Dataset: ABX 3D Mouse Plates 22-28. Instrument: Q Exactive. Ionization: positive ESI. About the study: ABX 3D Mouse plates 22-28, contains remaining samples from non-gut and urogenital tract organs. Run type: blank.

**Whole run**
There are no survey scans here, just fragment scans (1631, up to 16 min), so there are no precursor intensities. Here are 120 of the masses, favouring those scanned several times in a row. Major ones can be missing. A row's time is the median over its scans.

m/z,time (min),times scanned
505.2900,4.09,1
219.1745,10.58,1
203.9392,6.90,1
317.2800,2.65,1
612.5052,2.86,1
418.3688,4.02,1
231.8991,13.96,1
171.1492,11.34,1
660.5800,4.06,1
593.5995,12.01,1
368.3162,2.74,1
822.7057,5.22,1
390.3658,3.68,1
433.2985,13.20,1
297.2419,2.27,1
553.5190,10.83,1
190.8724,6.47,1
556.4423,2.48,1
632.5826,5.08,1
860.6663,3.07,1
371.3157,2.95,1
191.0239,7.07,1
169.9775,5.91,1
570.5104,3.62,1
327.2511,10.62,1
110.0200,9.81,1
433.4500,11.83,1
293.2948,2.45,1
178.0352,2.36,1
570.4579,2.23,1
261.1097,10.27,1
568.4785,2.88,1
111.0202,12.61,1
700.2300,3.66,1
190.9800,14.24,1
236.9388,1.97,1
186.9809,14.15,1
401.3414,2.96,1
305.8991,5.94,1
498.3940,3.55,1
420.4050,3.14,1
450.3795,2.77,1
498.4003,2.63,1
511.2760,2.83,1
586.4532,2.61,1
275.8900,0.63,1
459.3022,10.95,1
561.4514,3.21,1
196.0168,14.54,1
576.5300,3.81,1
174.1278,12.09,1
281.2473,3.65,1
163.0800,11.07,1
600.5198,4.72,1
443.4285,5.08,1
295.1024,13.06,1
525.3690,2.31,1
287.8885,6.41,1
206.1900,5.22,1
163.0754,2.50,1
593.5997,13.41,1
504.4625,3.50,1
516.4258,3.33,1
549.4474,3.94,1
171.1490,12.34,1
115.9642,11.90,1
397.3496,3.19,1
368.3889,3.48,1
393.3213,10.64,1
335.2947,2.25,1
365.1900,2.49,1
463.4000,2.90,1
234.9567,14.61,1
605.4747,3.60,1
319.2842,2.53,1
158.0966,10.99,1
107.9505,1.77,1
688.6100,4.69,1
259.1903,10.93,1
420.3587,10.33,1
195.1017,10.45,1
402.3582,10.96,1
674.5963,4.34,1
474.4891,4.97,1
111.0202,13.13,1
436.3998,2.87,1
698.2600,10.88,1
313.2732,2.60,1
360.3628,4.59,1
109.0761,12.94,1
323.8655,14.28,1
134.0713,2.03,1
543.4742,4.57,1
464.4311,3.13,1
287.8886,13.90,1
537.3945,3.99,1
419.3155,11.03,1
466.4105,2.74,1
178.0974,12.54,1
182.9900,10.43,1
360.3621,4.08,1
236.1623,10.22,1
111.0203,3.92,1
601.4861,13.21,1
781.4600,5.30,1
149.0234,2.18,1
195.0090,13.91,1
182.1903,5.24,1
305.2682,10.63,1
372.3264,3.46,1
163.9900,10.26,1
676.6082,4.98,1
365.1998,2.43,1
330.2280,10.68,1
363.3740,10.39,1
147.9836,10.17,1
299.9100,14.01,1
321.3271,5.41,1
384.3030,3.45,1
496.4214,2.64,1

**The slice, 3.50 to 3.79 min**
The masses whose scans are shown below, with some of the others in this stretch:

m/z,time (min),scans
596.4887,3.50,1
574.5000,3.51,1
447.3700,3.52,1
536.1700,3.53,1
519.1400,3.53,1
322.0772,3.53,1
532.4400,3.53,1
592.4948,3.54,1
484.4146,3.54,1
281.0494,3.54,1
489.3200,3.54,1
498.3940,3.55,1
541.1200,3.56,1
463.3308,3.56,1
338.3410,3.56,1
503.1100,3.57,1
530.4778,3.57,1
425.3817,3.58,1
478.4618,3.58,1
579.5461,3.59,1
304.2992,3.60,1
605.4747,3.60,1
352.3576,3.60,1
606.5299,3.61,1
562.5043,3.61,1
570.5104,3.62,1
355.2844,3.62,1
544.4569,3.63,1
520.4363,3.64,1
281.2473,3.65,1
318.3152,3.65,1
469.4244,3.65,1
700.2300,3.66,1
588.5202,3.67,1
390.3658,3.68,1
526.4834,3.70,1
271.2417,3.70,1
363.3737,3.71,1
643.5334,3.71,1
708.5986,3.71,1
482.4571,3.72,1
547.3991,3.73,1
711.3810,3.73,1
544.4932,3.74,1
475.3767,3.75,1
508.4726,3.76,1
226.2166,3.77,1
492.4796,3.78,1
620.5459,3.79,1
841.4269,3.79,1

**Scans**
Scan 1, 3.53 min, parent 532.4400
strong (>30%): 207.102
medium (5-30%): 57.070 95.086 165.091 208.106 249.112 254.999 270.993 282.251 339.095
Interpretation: Candidate ion formulas, none certain: C30H62NO4S+ 0.59. If right, neutral C30H61NO4S, [M+H]+. Assuming C30H62NO4S+: fragment formulas: 165.091 C10H13O2+, 95.086 C7H11+, 57.070 C4H9+. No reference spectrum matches.

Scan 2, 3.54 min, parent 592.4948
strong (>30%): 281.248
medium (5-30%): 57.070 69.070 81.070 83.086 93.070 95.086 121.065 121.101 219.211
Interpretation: Tentative composition C36H66NO5+.
Peak formulas, by exact mass: 57.070 C4H9+; 69.070 C5H9+; 81.070 C6H9+; 83.086 C6H11+; 93.070 C7H9+; 95.086 C7H11+; 121.065 C8H9O+; 121.101 C9H13+; 219.211 C16H27+; 281.248 C18H33O2+

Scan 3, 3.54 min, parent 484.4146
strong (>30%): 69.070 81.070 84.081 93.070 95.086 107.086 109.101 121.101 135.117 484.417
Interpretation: Composition C32H54NO2+; not identified further. Likely class: Prenol lipids.
Peak formulas, by exact mass: 69.070 C5H9+; 81.070 C6H9+; 84.081 C5H10N+; 93.070 C7H9+; 95.086 C7H11+; 107.086 C8H11+; 109.101 C8H13+; 121.101 C9H13+; 135.117 C10H15+; 484.417 precursor

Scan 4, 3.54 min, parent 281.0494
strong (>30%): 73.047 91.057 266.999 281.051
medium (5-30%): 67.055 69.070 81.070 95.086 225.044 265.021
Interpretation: Likely siloxane background ion.

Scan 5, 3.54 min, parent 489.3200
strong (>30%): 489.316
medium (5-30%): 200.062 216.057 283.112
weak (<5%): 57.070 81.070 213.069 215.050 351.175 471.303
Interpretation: Small ions: 81.070 C6H9+, 57.070 C4H9+. Formula: undetermined. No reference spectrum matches.

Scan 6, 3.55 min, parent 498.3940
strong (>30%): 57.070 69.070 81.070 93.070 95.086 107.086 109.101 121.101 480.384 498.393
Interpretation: Composition C32H52NO3+; not identified further.
Peak formulas, by exact mass: 57.070 C4H9+; 69.070 C5H9+; 81.070 C6H9+; 93.070 C7H9+; 95.086 C7H11+; 107.086 C8H11+; 109.101 C8H13+; 121.101 C9H13+; 480.384 C32H50NO2+; 498.393 precursor

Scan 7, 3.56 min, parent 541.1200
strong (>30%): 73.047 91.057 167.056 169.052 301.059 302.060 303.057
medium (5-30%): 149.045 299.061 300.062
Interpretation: Formula: undetermined. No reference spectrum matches.

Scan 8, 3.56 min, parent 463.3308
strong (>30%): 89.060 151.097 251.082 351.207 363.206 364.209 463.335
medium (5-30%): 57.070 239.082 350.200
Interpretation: Likely formula C30H42N2O2 ([M+H]+, ion C30H43N2O2+). Likely class: Anthracenes.
Possible structures for C30H42N2O2 [M+H]+ (probability): 0.18 1,4-bis(2-ethylhexylamino)anthracene-9,10-dione, CCCCC(CC)CNc1ccc(NCC(CC)CCCC)c2c1C(=O)c1ccccc1C2=O; 0.15 1,4-bis(octylamino)anthracene-9,10-dione, CCCCCCCCNc1ccc(NCCCCCCCC)c2c1C(=O)c1ccccc1C2=O; 0.67 not listed
Peak formulas, by exact mass: 57.070 C4H9+; 239.082 C14H11N2O2+; 251.082 C15H11N2O2+; 350.200 C22H26N2O2+•; 351.207 C22H27N2O2+; 363.206 C23H27N2O2+; 463.335 precursor

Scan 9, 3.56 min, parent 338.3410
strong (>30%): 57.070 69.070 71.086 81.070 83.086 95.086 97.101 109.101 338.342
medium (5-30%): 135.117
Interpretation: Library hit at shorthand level: FA 22:1 amide | C22H43NO | [M+H]+. Belongs to fatty acid amide.
Peak formulas, by exact mass: 57.070 C4H9+; 69.070 C5H9+; 71.086 C5H11+; 81.070 C6H9+; 83.086 C6H11+; 95.086 C7H11+; 97.101 C7H13+; 109.101 C8H13+; 135.117 C10H15+; 338.342 precursor

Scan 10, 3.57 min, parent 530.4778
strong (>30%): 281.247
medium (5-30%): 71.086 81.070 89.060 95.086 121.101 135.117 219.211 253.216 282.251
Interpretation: Tentative composition C31H64NO5+.
Peak formulas, by exact mass: 71.086 C5H11+; 81.070 C6H9+; 95.086 C7H11+; 121.101 C9H13+; 135.117 C10H15+; 219.211 C16H27+; 253.216 C16H29O2+; 281.247 C18H33O2+

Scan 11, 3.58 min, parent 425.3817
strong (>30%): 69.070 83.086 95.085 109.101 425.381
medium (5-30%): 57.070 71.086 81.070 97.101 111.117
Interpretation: Small ions: 111.117 C8H15+, 109.101 C8H13+, 97.101 C7H13+, 95.085 C7H11+, 83.086 C6H11+, 81.070 C6H9+, 71.086 C5H11+, 69.070 C5H9+, 57.070 C4H9+. Candidate ion formulas, none certain: C27H53OS+ 0.21. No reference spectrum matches.

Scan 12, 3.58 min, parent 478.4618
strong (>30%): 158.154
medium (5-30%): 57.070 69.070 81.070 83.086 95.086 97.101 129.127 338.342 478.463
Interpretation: Tentative composition C31H60NO2+.
Peak formulas, by exact mass: 57.070 C4H9+; 69.070 C5H9+; 81.070 C6H9+; 83.086 C6H11+; 95.086 C7H11+; 97.101 C7H13+; 129.127 C8H17O+; 158.154 C9H20NO+; 338.342 C22H44NO+; 478.463 precursor

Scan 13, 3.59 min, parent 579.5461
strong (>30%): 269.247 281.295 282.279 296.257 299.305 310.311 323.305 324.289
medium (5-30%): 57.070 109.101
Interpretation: Likely formula C36H70N2O3 ([M+H]+, ion C36H71N2O3+).
Possible structures for C36H70N2O3 [M+H]+ (probability): 0.15 CCCCCCCCCCCCCCCC(=O)NCCN(C(C)=O)C(=O)CCCCCCCCCCCCCCC (in silico); 0.85 not listed
Peak formulas, by exact mass: 57.070 C4H9+; 109.101 C8H13+; 269.247 C17H33O2+; 281.295 C18H37N2+; 282.279 C18H36NO+; 296.257 C18H34NO2+; 299.305 C18H39N2O+; 310.311 C20H40NO+; 323.305 C20H39N2O+; 324.289 C20H38NO2+

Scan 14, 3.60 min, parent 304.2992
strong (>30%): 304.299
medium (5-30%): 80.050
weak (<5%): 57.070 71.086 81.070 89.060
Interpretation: [M]+ of C21H38N: Cetylpyridinium, CCCCCCCCCCCCCCCC[n+]1ccccc1, or an isomer much like it. Likely class: Pyridines and derivatives.
Possible structures for C21H38N [M]+ (probability): 0.48 Cetylpyridinium, CCCCCCCCCCCCCCCC[n+]1ccccc1; 0.52 not listed
Peak formulas, by exact mass: 57.070 C4H9+; 71.086 C5H11+; 80.050 C5H6N+; 81.070 C6H9+; 304.299 precursor

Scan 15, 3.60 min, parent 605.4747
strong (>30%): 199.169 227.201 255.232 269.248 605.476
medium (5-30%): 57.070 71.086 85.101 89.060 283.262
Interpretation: Small ions: 89.060 C4H9O2+, 85.101 C6H13+, 71.086 C5H11+, 57.070 C4H9+. Candidate ion formulas, none certain: C37H65O6+ 0.18; C32H65N2O8+ 0.12. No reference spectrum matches.

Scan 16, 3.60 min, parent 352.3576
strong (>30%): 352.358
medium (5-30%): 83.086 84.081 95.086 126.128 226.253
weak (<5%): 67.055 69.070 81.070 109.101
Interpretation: Tentative composition C23H46NO+.
Peak formulas, by exact mass: 67.055 C5H7+; 69.070 C5H9+; 81.070 C6H9+; 83.086 C6H11+; 84.081 C5H10N+; 95.086 C7H11+; 109.101 C8H13+; 126.128 C8H16N+; 226.253 C15H32N+; 352.358 precursor

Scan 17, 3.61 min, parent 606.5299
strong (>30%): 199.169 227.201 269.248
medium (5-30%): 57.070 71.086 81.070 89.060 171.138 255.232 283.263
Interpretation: Candidate ion formulas, none certain: C34H72NO7+ 0.80. If right, neutral C34H68O7, [M+NH4]+. Assuming C34H72NO7+: assigned product ions: 283.263 C18H35O2+, 269.248 C17H33O2+, 255.232 C16H31O2+, 227.201 C14H27O2+, 199.169 C12H23O2+, 171.138 C10H19O2+, 81.070 C6H9+, 71.086 C5H11+, 57.070 C4H9+. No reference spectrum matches.

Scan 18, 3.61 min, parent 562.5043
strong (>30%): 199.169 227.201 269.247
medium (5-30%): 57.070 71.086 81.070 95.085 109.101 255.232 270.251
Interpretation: Candidate ion formulas, none certain: C32H68NO6+ 0.65. If right, neutral C32H64O6, [M+NH4]+. Assuming C32H68NO6+: fragments: 269.247 C17H33O2+, 255.232 C16H31O2+, 227.201 C14H27O2+, 199.169 C12H23O2+, 109.101 C8H13+, 95.085 C7H11+, 81.070 C6H9+, 71.086 C5H11+, 57.070 C4H9+. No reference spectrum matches.

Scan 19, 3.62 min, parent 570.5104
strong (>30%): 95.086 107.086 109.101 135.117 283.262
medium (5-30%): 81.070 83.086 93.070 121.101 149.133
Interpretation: Formula only (level 4): C34H64O5, [M+NH4]+.
Peak formulas, by exact mass: 81.070 C6H9+; 83.086 C6H11+; 93.070 C7H9+; 95.086 C7H11+; 107.086 C8H11+; 109.101 C8H13+; 121.101 C9H13+; 135.117 C10H15+; 149.133 C11H17+; 283.262 C18H35O2+

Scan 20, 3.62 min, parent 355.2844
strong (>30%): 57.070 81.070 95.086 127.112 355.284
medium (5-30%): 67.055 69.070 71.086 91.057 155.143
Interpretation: Composition C21H39O4+; not identified further. May be an in-source fragment.
Peak formulas, by exact mass: 57.070 C4H9+; 67.055 C5H7+; 69.070 C5H9+; 71.086 C5H11+; 81.070 C6H9+; 95.086 C7H11+; 127.112 C8H15O+; 155.143 C10H19O+; 355.284 precursor

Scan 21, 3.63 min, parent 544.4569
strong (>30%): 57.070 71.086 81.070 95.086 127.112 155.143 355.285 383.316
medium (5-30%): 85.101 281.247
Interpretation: Likely formula C31H58O6 ([M+NH4]+, ion C31H62NO6+). Likely class: Glycerolipids.
Peak formulas, by exact mass: 57.070 C4H9+; 71.086 C5H11+; 81.070 C6H9+; 85.101 C6H13+; 95.086 C7H11+; 127.112 C8H15O+; 155.143 C10H19O+; 281.247 C18H33O2+; 355.285 C21H39O4+; 383.316 C23H43O4+

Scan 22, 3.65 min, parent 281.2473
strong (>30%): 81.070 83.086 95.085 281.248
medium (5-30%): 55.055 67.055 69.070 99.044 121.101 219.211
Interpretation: Composition C18H33O2+; not identified further. Likely class: Fatty Acyls.
Peak formulas, by exact mass: 55.055 C4H7+; 67.055 C5H7+; 69.070 C5H9+; 81.070 C6H9+; 83.086 C6H11+; 95.085 C7H11+; 99.044 C5H7O2+; 121.101 C9H13+; 219.211 C16H27+; 281.248 precursor

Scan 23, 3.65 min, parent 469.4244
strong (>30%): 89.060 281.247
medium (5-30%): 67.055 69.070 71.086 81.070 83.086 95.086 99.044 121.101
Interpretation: Candidate ion formulas, none certain: C29H57O4+ 0.89. If right, neutral C29H56O4, [M+H]+. Assuming C29H57O4+: assigned product ions: 281.247 C18H33O2+, 121.101 C9H13+, 99.044 C5H7O2+, 95.086 C7H11+, 83.086 C6H11+, 81.070 C6H9+, 71.086 C5H11+, 69.070 C5H9+, 67.055 C5H7+. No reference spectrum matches. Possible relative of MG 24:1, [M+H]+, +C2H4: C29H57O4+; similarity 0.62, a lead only.

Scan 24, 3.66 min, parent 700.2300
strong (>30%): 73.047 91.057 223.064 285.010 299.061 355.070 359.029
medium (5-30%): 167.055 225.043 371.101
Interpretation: Likely siloxane background ion.

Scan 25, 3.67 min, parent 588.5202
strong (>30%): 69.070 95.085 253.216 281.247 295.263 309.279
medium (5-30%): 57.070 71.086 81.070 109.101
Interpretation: C34H70NO6+ fits the precursor's mass; [M+NH4]+ of C34H66O6. Structure not assigned.
Peak formulas, by exact mass: 57.070 C4H9+; 69.070 C5H9+; 71.086 C5H11+; 81.070 C6H9+; 95.085 C7H11+; 109.101 C8H13+; 253.216 C16H29O2+; 281.247 C18H33O2+; 295.263 C19H35O2+; 309.279 C20H37O2+

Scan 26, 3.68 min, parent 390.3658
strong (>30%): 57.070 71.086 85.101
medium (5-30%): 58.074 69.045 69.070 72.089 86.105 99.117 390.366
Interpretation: Small ions: 99.117 C7H15+, 85.101 C6H13+, 71.086 C5H11+, 69.070 C5H9+, 69.045 C3H5N2+, 57.070 C4H9+. Formula: undetermined. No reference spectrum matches.

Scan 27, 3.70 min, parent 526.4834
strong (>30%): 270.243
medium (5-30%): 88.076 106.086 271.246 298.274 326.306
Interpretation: Composition C32H64NO4+; not identified further. Likely class: Fatty Acyls.
Peak formulas, by exact mass: 88.076 C4H10NO+; 106.086 C4H12NO2+; 270.243 C16H32NO2+; 298.274 C18H36NO2+; 326.306 C20H40NO2+

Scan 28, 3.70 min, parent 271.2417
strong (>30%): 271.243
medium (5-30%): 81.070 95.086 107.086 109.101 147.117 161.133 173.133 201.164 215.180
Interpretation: Composition C20H31+; not identified further.
Peak formulas, by exact mass: 81.070 C6H9+; 95.086 C7H11+; 107.086 C8H11+; 109.101 C8H13+; 147.117 C11H15+; 161.133 C12H17+; 173.133 C13H17+; 201.164 C15H21+; 215.180 C16H23+; 271.243 precursor

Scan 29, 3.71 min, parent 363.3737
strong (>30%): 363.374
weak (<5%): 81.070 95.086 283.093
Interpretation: Tentative composition C24H47N2+.
Possible structures for C24H46N2 [M+H]+ (probability): 0.14 CC1CCC(CC2CCC(CC3CCC(NC(C)C)CC3)CC2N)CC1; 0.86 not listed
Peak formulas, by exact mass: 81.070 C6H9+; 95.086 C7H11+; 363.374 precursor

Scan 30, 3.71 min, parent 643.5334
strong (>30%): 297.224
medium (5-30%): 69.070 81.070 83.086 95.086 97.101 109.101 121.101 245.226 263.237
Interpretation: Small ions: 121.101 C9H13+, 109.101 C8H13+, 97.101 C7H13+, 95.086 C7H11+, 83.086 C6H11+, 81.070 C6H9+, 69.070 C5H9+. Candidate ion formulas, none certain: C38H75O5S+ 0.10. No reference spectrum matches.

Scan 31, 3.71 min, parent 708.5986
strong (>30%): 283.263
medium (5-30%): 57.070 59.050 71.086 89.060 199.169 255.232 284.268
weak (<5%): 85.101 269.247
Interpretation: Candidate ion formulas, none certain: C39H82NO9+ 0.78. Assuming C39H82NO9+: peaks explained: 283.263 C18H35O2+, 269.247 C17H33O2+, 255.232 C16H31O2+, 199.169 C12H23O2+, 85.101 C6H13+, 71.086 C5H11+, 59.050 C3H7O+, 57.070 C4H9+. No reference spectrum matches.

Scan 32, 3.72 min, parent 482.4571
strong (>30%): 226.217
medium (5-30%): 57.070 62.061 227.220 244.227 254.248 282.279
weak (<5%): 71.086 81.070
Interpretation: Likely formula C30H59NO3 ([M+H]+, ion C30H60NO3+). Likely class: Fatty Acyls.
Possible structures for C30H59NO3 [M+H]+ (probability): 0.16 CCCCCCCCCCCCCCCC(=O)OCCNC(=O)CCCCCCCCCCC (in silico); 0.84 not listed
Peak formulas, by exact mass: 57.070 C4H9+; 62.061 C2H8NO+; 71.086 C5H11+; 81.070 C6H9+; 226.217 C14H28NO+; 244.227 C14H30NO2+; 254.248 C16H32NO+; 282.279 C18H36NO+

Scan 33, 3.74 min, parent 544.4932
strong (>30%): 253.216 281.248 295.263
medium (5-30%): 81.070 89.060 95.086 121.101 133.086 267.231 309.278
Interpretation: Likely formula C32H62O5 ([M+NH4]+, ion C32H66NO5+).
Peak formulas, by exact mass: 81.070 C6H9+; 95.086 C7H11+; 121.101 C9H13+; 253.216 C16H29O2+; 267.231 C17H31O2+; 281.248 C18H33O2+; 295.263 C19H35O2+

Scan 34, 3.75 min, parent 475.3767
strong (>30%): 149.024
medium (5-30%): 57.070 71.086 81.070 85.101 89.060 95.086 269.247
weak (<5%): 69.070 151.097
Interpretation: Tentative composition C30H51O4+.
Possible structures for C30H50O4 [M+H]+ (probability): 0.19 bis(9-methyldecyl) benzene-1,2-dicarboxylate, CC(C)CCCCCCCCOC(=O)c1ccccc1C(=O)OCCCCCCCCC(C)C; 0.11 Diundecyl phthalate, CCCCCCCCCCCOC(=O)c1ccccc1C(=O)OCCCCCCCCCCC; 0.04 2-docosoxycarbonylbenzoic acid, CCCCCCCCCCCCCCCCCCCCCCOC(=O)c1ccccc1C(=O)O; 0.66 not listed
Peak formulas, by exact mass: 57.070 C4H9+; 69.070 C5H9+; 71.086 C5H11+; 81.070 C6H9+; 85.101 C6H13+; 95.086 C7H11+; 149.024 C8H5O3+; 151.097 C6H15O4+; 269.247 C17H33O2+

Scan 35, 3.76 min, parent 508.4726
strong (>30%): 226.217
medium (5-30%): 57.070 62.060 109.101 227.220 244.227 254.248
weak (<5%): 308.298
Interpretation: Likely formula C32H61NO3 ([M+H]+, ion C32H62NO3+).
Possible structures for C32H61NO3 [M+H]+ (probability): 0.11 CCCCCCCCC=CCCCCCCCC(=O)OCCNC(=O)CCCCCCCCCCC (in silico); 0.89 not listed
Peak formulas, by exact mass: 57.070 C4H9+; 62.060 C2H8NO+; 109.101 C8H13+; 226.217 C14H28NO+; 244.227 C14H30NO2+; 254.248 C16H32NO+

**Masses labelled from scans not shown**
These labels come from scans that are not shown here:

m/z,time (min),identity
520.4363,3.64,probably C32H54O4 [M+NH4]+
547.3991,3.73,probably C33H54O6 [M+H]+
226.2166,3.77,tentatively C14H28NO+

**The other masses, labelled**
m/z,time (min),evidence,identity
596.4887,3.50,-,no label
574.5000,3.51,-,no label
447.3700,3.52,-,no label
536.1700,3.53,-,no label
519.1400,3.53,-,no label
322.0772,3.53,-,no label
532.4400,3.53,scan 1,no label
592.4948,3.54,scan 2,tentatively C36H66NO5+
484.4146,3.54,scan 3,C32H54NO2+
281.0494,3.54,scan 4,probably a siloxane background ion
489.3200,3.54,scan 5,no label
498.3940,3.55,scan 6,C32H52NO3+
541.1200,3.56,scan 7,no label
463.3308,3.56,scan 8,probably C30H42N2O2 [M+H]+
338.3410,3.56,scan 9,"putatively FA 22:1 amide, C22H43NO [M+H]+, usually a lab contaminant"
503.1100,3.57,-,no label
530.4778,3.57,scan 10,tentatively C31H64NO5+
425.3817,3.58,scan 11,no label
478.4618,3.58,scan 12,tentatively C31H60NO2+
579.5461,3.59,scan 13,probably C36H70N2O3 [M+H]+
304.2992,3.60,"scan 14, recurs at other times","Cetylpyridinium or an isomer, C21H38N [M]+, usually a lab contaminant (perhaps background, or a peak's tail)"
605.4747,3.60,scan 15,no label
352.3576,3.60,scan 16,tentatively C23H46NO+
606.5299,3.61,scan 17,no label
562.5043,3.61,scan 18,no label
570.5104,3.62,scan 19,probably C34H64O5 [M+NH4]+
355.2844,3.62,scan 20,C21H39O4+
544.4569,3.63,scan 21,probably C31H58O6 [M+NH4]+
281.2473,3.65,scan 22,C18H33O2+
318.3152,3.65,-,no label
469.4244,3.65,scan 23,no label
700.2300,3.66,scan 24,probably a siloxane background ion
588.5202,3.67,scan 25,probably C34H66O6 [M+NH4]+
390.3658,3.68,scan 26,no label
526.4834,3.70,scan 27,C32H64NO4+
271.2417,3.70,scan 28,C20H31+
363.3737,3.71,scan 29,tentatively C24H47N2+
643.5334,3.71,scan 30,no label
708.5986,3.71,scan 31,no label
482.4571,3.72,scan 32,probably C30H59NO3 [M+H]+
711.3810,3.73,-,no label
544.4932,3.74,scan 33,probably C32H62O5 [M+NH4]+
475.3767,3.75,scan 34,tentatively C30H51O4+
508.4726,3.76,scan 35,probably C32H61NO3 [M+H]+
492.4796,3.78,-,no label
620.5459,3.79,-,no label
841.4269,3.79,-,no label